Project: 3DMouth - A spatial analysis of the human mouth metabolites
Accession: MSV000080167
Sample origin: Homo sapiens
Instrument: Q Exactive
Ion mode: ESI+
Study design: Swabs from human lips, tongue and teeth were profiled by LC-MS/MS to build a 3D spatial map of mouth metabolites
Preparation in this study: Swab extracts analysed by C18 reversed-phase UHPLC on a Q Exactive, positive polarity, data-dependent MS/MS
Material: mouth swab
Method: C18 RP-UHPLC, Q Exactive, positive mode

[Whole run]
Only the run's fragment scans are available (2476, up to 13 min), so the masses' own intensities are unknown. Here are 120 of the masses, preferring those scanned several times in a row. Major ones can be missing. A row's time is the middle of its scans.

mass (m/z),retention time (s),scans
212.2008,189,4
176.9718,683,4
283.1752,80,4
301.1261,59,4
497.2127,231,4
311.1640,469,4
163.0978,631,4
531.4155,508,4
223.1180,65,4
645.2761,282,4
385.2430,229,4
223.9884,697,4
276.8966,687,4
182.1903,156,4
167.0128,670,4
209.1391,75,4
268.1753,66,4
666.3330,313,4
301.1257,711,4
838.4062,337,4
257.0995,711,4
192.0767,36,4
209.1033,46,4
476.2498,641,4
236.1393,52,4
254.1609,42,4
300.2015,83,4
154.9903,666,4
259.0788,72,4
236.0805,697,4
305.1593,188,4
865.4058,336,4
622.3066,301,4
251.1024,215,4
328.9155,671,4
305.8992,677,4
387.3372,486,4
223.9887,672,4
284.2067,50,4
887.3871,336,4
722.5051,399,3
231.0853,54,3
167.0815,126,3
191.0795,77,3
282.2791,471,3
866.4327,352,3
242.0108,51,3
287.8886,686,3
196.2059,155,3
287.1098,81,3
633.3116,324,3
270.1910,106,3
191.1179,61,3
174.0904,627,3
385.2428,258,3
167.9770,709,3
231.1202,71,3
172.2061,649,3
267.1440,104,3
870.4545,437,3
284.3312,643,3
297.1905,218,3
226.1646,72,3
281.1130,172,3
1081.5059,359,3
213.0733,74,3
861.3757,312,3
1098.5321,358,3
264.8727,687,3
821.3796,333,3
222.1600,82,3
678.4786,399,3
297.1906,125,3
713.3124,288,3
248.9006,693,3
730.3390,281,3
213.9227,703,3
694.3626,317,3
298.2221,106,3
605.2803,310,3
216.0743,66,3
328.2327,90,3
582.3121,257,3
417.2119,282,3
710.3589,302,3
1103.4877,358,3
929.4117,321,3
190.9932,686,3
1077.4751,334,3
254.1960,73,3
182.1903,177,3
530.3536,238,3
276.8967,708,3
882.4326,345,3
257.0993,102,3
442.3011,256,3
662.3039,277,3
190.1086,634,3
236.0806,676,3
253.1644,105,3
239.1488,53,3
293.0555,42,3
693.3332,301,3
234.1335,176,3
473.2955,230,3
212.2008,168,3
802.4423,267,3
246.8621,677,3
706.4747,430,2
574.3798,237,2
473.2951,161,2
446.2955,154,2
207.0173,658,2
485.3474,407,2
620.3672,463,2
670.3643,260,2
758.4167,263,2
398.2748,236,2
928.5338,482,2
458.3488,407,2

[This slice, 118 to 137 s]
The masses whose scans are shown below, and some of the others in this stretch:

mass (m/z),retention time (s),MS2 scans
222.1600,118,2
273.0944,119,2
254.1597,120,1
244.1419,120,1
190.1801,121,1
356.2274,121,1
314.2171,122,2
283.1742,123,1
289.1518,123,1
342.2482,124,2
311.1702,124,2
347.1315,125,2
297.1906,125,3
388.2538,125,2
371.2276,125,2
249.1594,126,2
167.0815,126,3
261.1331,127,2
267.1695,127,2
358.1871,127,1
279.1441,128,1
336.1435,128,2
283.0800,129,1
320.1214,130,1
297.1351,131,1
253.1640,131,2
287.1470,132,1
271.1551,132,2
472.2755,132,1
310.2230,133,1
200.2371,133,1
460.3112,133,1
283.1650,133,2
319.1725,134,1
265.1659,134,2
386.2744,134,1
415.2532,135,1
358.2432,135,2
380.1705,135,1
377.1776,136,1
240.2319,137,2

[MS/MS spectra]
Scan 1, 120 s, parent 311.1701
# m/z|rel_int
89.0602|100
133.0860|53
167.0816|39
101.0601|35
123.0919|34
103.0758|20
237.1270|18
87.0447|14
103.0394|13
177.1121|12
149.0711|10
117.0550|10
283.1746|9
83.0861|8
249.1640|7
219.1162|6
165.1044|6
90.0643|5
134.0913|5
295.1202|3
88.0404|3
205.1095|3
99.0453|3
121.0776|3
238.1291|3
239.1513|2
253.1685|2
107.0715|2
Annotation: Ion formula probably C13H27O8+. Estimated probability 0.69.
Peaks: 283.1746: C12H27O7+ (CO lost); 177.1121: C8H17O4+ (C5H10O4 lost); 117.0550: C5H9O3+ (C8H18O5 lost); 103.0758: C5H11O2+; 103.0394: C4H7O3+; 101.0601: C5H9O2+; 89.0602: C4H9O2+; 87.0447: C4H7O2+; 83.0861: C6H11+

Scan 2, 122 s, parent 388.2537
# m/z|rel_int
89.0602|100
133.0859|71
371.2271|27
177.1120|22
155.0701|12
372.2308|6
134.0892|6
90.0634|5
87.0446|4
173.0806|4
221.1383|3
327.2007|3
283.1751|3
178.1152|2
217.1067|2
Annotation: [M+NH4]+ of C16H34O9, probably Octaethylene glycol, OCCOCCOCCOCCOCCOCCOCCOCCO. Estimated probability 0.89.
Peaks: 371.2271: C16H35O9+ (NH3 lost); 177.1120: C8H17O4+; 89.0602: C4H9O2+
Structure candidates for C16H34O9 [M+NH4]+, most likely first: Octaethylene glycol, OCCOCCOCCOCCOCCOCCOCCOCCO: 89%; other: 11%

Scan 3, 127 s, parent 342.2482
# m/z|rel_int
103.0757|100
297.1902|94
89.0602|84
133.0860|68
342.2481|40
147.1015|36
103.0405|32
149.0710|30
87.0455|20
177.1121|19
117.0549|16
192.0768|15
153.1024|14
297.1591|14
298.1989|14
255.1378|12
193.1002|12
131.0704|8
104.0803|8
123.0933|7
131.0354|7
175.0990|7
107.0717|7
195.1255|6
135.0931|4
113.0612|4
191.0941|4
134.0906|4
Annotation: Ion C15H36NO7+, likely [M+NH4]+ of C15H32O7; structure open. A better scan would help confirm this. Estimated probability 0.76.
Peaks: 342.2481: C15H36NO7+ precursor; 297.1902: C13H29O7+ (C2H7N lost); 177.1121: C8H17O4+; 147.1015: C7H15O3+; 131.0704: C6H11O3+; 131.0354: C5H7O4+; 117.0549: C5H9O3+; 113.0612: C6H9O2+; 107.0717: C4H11O3+; 103.0757: C5H11O2+; 103.0405: C4H7O3+; 89.0602: C4H9O2+; 87.0455: C4H7O2+

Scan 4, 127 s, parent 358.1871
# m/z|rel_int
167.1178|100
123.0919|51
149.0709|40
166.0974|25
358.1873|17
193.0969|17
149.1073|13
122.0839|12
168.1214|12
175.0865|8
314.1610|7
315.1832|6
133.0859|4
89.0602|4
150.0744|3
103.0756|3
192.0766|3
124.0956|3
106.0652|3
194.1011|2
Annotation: Ion C18H24N5O3+, likely [M+H]+ of C18H23N5O3; structure open. Estimated probability 0.87.
Peaks: 358.1873: C18H24N5O3+ precursor; 315.1832: C17H23N4O2+ (HNCO lost); 314.1610: C16H20N5O2+ (C2H4O lost); 193.0969: C10H13N2O2+ (C8H11N3O lost); 175.0865: C10H11N2O+ (C8H13N3O2 lost); 167.1178: C9H15N2O+ (C9H9N3O2 lost); 166.0974: C8H12N3O+ (C10H12N2O2 lost); 149.1073: C9H13N2+; 149.0709: C8H9N2O+; 123.0919: C7H11N2+; 122.0839: C7H10N2+•

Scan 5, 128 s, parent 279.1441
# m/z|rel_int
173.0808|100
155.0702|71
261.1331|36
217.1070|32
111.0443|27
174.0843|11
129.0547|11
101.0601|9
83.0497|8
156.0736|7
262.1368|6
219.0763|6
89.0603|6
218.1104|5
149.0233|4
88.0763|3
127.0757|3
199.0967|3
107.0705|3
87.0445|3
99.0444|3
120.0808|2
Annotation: Tentatively O=C(CCCCC(=O)OCCOCCO)OCCO or a related isomer (C12H22O7, [M+H]+). Estimated probability 0.52. Likely class: Fatty Acyls.
Peaks: 261.1331: C12H21O6+ (H2O lost); 217.1070: C10H17O5+ (C2H6O2 lost); 173.0808: C8H13O4+ (C4H10O3 lost); 129.0547: C6H9O3+ (C6H14O4 lost); 111.0443: C6H7O2+; 101.0601: C5H9O2+ (C7H14O5 lost); 89.0603: C4H9O2+ (C8H14O5 lost); 83.0497: C5H7O+ (C7H16O6 lost)
Structure candidates for C12H22O7 [M+H]+, most likely first: O=C(CCCCC(=O)OCCOCCO)OCCO: 27%; 6-[2-[2-(2-hydroxyethoxy)ethoxy]ethoxy]-6-oxohexanoic acid, O=C(O)CCCCC(=O)OCCOCCOCCO: 3%; other: 70%

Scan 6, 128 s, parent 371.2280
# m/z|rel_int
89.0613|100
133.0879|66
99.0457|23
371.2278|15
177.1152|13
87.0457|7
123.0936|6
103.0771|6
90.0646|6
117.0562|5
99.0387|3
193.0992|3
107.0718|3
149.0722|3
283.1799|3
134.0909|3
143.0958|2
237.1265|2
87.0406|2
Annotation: Comes out with scan 2, and together they fit one molecule, C16H34O9, as [M+NH4]+ there and [M+H]+ here. The ion is then C16H35O9+.

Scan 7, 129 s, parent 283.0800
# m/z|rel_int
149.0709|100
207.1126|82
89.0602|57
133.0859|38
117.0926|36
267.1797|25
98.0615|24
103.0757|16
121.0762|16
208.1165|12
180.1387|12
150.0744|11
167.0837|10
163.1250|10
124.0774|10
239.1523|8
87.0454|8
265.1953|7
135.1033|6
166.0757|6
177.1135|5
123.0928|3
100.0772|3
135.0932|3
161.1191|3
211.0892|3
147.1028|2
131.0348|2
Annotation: Small ions: 121.0762 C7H9N2+, 98.0615 C5H8NO+, 89.0602 C4H9O2+, 87.0454 C4H7O2+.

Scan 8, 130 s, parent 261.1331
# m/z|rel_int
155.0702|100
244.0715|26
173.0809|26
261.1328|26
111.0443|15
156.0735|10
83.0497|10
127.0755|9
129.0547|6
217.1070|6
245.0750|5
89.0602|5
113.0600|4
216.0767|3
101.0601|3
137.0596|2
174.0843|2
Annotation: Ion formula probably C12H21O6+. Estimated probability 0.60.
Peaks: 261.1328: C12H21O6+ precursor; 217.1070: C10H17O5+ (C2H4O lost); 173.0809: C8H13O4+ (C4H8O2 lost); 129.0547: C6H9O3+ (C6H12O3 lost); 127.0755: C7H11O2+ (C5H10O4 lost); 113.0600: C6H9O2+ (C6H12O4 lost); 111.0443: C6H7O2+ (C6H14O4 lost); 89.0602: C4H9O2+ (C8H12O4 lost); 83.0497: C5H7O+ (C7H14O5 lost)
Structure candidates for C12H20O6 [M+H]+, most likely first: 1,4,7,10-tetraoxacyclohexadecane-11,16-dione, O=C1CCCCC(=O)OCCOCCOCCO1: 48%; other: 52%

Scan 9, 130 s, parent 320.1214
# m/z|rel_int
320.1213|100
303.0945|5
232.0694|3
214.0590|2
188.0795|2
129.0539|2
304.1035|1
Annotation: Ion C13H19N3NaO5+, likely [M+Na]+ of C13H19N3O5; structure open. Estimated probability 0.87.
Peaks: 320.1213: C13H19N3NaO5+ precursor; 304.1035: C13H17N2NaO5+•; 303.0945: C13H16N2NaO5+ (NH3 lost); 232.0694: C9H11N3NaO3+ (C4H8O2 lost); 214.0590: C9H9N3NaO2+ (C4H10O3 lost); 188.0795: C8H11N3NaO+ (C5H8O4 lost)

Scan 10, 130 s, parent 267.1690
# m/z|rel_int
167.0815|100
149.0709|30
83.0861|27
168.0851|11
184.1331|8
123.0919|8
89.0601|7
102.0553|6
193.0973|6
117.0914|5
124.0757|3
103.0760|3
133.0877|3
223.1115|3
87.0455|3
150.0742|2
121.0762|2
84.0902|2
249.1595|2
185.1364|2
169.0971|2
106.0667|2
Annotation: Ion formula probably C14H23N2O3+. Estimated probability 0.86.
Peaks: 193.0973: C10H13N2O2+ (C4H10O lost); 184.1331: C10H18NO2+ (C4H5NO lost); 167.0815: C8H11N2O2+ (C6H12O lost); 149.0709: C8H9N2O+ (C6H14O2 lost); 123.0919: C7H11N2+ (C7H12O3 lost); 117.0914: C6H13O2+ (C8H10N2O lost); 102.0553: C4H8NO2+ (C10H15NO lost); 83.0861: C6H11+ (C8H12N2O3 lost)

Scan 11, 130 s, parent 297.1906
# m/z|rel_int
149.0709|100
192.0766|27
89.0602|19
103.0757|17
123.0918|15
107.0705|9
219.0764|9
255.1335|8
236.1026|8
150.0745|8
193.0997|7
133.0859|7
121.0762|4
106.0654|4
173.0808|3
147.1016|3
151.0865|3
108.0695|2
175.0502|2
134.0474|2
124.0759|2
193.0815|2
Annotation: Composition C13H29O7+; not identified further. A better scan would help confirm this. Much of the strong signal is not assigned to this ion.

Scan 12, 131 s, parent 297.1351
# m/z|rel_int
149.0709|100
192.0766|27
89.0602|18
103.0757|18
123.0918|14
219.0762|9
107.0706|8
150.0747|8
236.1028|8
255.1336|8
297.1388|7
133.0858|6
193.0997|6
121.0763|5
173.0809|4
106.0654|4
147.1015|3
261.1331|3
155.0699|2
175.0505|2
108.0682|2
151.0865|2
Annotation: Ion formula probably C16H17N4O2+. This ion alone may not settle the call. Estimated probability 0.69.
Peaks: 297.1388: C16H17N4O2+ precursor; 192.0766: C9H10N3O2+ (C7H7N lost); 149.0709: C8H9N2O+ (C8H8N2O lost); 123.0918: C7H11N2+ (C9H6N2O2 lost); 121.0763: C7H9N2+ (C9H8N2O2 lost); 103.0757: C5H11O2+ (C11H6N4 lost)

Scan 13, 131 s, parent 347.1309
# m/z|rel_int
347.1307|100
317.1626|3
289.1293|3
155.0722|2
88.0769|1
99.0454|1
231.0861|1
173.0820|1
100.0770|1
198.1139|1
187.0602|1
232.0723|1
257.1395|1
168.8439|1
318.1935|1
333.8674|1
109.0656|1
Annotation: Ion formula probably C13H24NaO9+. This ion alone may not settle the call.

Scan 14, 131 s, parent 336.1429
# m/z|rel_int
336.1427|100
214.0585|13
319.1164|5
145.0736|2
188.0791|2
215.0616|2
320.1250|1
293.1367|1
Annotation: Ion C16H19N5NaO2+, likely [M+Na]+ of C16H19N5O2; structure open. Estimated probability 0.82.
Peaks: 336.1427: C16H19N5NaO2+ precursor; 319.1164: C16H16N4NaO2+ (NH3 lost); 293.1367: C15H18N4NaO+ (HNCO lost); 214.0585: C9H9N3NaO2+ (C7H10N2 lost); 188.0791: C8H11N3NaO+ (C8H8N2O lost)

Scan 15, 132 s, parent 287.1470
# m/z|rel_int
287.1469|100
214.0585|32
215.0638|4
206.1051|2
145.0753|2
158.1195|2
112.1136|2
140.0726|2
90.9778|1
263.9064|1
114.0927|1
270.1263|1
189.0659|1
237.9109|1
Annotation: Ion formula probably C13H20N4NaO2+. This ion alone may not settle the call. Estimated probability 0.70.
Peaks: 287.1469: C13H20N4NaO2+ precursor; 214.0585: C9H9N3NaO2+ (C4H11N lost); 145.0753: C9H9N2+ (C4H11N2NaO2 lost); 112.1136: C7H14N+ (C6H6N3NaO2 lost)

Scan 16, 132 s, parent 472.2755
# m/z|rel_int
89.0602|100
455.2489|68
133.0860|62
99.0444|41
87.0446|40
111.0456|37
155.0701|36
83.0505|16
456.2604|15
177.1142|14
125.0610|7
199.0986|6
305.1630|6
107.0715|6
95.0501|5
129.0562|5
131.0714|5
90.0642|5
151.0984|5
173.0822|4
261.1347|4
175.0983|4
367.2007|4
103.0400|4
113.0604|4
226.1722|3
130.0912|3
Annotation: Ion C20H42NO11+, likely [M+NH4]+ of C20H38O11; structure open. Estimated probability 0.95.
Peaks: 455.2489: C20H39O11+ (NH3 lost); 199.0986: C10H15O4+; 177.1142: C11H15NO+•; 175.0983: C8H15O4+; 173.0822: C8H13O4+; 131.0714: C6H11O3+; 129.0562: C6H9O3+; 125.0610: C7H9O2+; 111.0456: C6H7O2+; 107.0715: C4H11O3+; 103.0400: C4H7O3+; 99.0444: C5H7O2+; 95.0501: C6H7O+; 89.0602: C4H9O2+; 87.0446: C4H7O2+; 83.0505: C5H7O+
Structure candidates for C20H38O11 [M+NH4]+, most likely first: OCCOCCOCCOCCOC1COC2C(OCCOCCOCCO)COC12 (in silico): 12%; OCCOCCOCCOCCOC=COC=COCCOCCOCCOCCO (in silico): 3%; other: 85%

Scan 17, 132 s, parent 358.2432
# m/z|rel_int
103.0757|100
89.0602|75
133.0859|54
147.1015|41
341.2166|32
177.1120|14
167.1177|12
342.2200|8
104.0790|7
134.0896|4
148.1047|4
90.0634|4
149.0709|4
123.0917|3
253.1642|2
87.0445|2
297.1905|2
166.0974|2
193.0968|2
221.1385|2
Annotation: [M+NH4]+ of C15H32O8, probably COCCOCCOCCOCCOCCOCCOCCO. Estimated probability 0.76. Likely class: Organooxygen compounds.
Peaks: 341.2166: C15H33O8+ (NH3 lost); 177.1120: C8H17O4+; 147.1015: C7H15O3+; 103.0757: C5H11O2+; 89.0602: C4H9O2+
Structure candidates for C15H32O8 [M+NH4]+, most likely first: COCCOCCOCCOCCOCCOCCOCCO: 76%; other: 24%

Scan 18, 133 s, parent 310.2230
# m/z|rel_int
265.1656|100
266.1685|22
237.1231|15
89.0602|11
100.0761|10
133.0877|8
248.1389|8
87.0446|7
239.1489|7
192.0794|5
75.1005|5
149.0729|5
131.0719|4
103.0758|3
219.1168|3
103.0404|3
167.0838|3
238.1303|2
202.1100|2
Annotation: Formula candidates: C14H32NO6+, score 0.35. Losses from the precursor: C2H7N to 265.1656. Small ions: 89.0602 C4H9O2+, 87.0446 C4H7O2+.

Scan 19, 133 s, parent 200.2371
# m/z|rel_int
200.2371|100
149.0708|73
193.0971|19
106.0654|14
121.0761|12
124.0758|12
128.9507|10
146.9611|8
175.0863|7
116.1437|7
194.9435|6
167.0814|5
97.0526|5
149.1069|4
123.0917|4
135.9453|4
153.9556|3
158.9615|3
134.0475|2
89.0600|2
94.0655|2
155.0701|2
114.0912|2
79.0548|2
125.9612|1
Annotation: Ion formula probably C13H30N+. A better scan would help confirm this. Much of the strong signal is not assigned to this ion.

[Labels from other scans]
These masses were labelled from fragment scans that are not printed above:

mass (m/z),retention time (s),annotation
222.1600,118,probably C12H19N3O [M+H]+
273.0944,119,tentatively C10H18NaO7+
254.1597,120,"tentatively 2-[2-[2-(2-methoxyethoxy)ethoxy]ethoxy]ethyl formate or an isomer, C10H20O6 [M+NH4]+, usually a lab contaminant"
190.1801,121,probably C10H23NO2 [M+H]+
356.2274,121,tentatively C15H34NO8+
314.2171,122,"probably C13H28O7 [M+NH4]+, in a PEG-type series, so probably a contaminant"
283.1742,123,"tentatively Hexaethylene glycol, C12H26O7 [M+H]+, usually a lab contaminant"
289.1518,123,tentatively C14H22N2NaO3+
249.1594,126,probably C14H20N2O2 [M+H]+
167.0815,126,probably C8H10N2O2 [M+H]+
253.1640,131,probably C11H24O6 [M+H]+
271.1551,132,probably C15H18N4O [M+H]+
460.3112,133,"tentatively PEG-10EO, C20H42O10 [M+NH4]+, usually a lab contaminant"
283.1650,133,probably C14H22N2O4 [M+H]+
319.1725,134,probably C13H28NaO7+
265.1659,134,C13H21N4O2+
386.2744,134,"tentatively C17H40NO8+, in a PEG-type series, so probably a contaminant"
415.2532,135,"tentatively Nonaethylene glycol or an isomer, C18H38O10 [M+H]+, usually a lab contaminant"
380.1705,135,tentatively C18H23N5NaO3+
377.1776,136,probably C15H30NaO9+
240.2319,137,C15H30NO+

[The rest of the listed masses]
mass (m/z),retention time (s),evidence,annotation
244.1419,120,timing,probably [M+Na]+ of the molecule that gives 222.1600 (C12H19N3O)
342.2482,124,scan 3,"probably C15H32O7 [M+NH4]+, in a PEG-type series, so probably a contaminant"
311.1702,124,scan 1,tentatively C13H27O8+
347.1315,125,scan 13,tentatively C13H24NaO9+
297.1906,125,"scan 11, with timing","probably [M+H]+ of the molecule that gives 314.2171 (C13H28O7), in a PEG-type series, so probably a contaminant"
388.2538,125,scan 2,"likely Octaethylene glycol, C16H34O9 [M+NH4]+, usually a lab contaminant"
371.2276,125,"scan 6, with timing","probably [M+H]+ of the molecule that gives 388.2538 (likely Octaethylene glycol), usually a lab contaminant"
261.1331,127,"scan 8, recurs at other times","tentatively C12H21O6+ (perhaps background, or a peak's tail)"
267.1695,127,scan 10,tentatively C14H23N2O3+
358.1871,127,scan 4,probably C18H23N5O3 [M+H]+
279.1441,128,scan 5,"tentatively O=C(CCCCC(=O)OCCOCCO)OCCO or an isomer, C12H22O7 [M+H]+, usually a lab contaminant"
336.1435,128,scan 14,probably C16H19N5O2 [M+Na]+
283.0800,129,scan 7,not assigned
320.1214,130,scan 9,probably C13H19N3O5 [M+Na]+
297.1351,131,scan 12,tentatively C16H17N4O2+
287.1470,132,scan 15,tentatively C13H20N4NaO2+
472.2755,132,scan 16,probably C20H38O11 [M+NH4]+
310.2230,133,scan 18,not assigned
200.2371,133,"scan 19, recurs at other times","tentatively C13H30N+ (the spectrum may be mixed) (perhaps background, or a peak's tail)"
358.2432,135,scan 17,"likely COCCOCCOCCOCCOCCOCCOCCO, C15H32O8 [M+NH4]+, usually a lab contaminant"

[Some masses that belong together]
- At 118 s, 2 masses probably come from one molecule, C12H19N3O: 222.1600 [M+H]+ and 244.1419 [M+Na]+.
- At 122 s, 2 masses probably come from one molecule, C13H28O7, in a PEG-type series, so probably a contaminant: 314.2171 [M+NH4]+ and 297.1906 [M+H]+.
- At 125 s, 2 masses probably come from one molecule, likely Octaethylene glycol (C16H34O9), usually a lab contaminant: 388.2538 [M+NH4]+ and 371.2276 [M+H]+.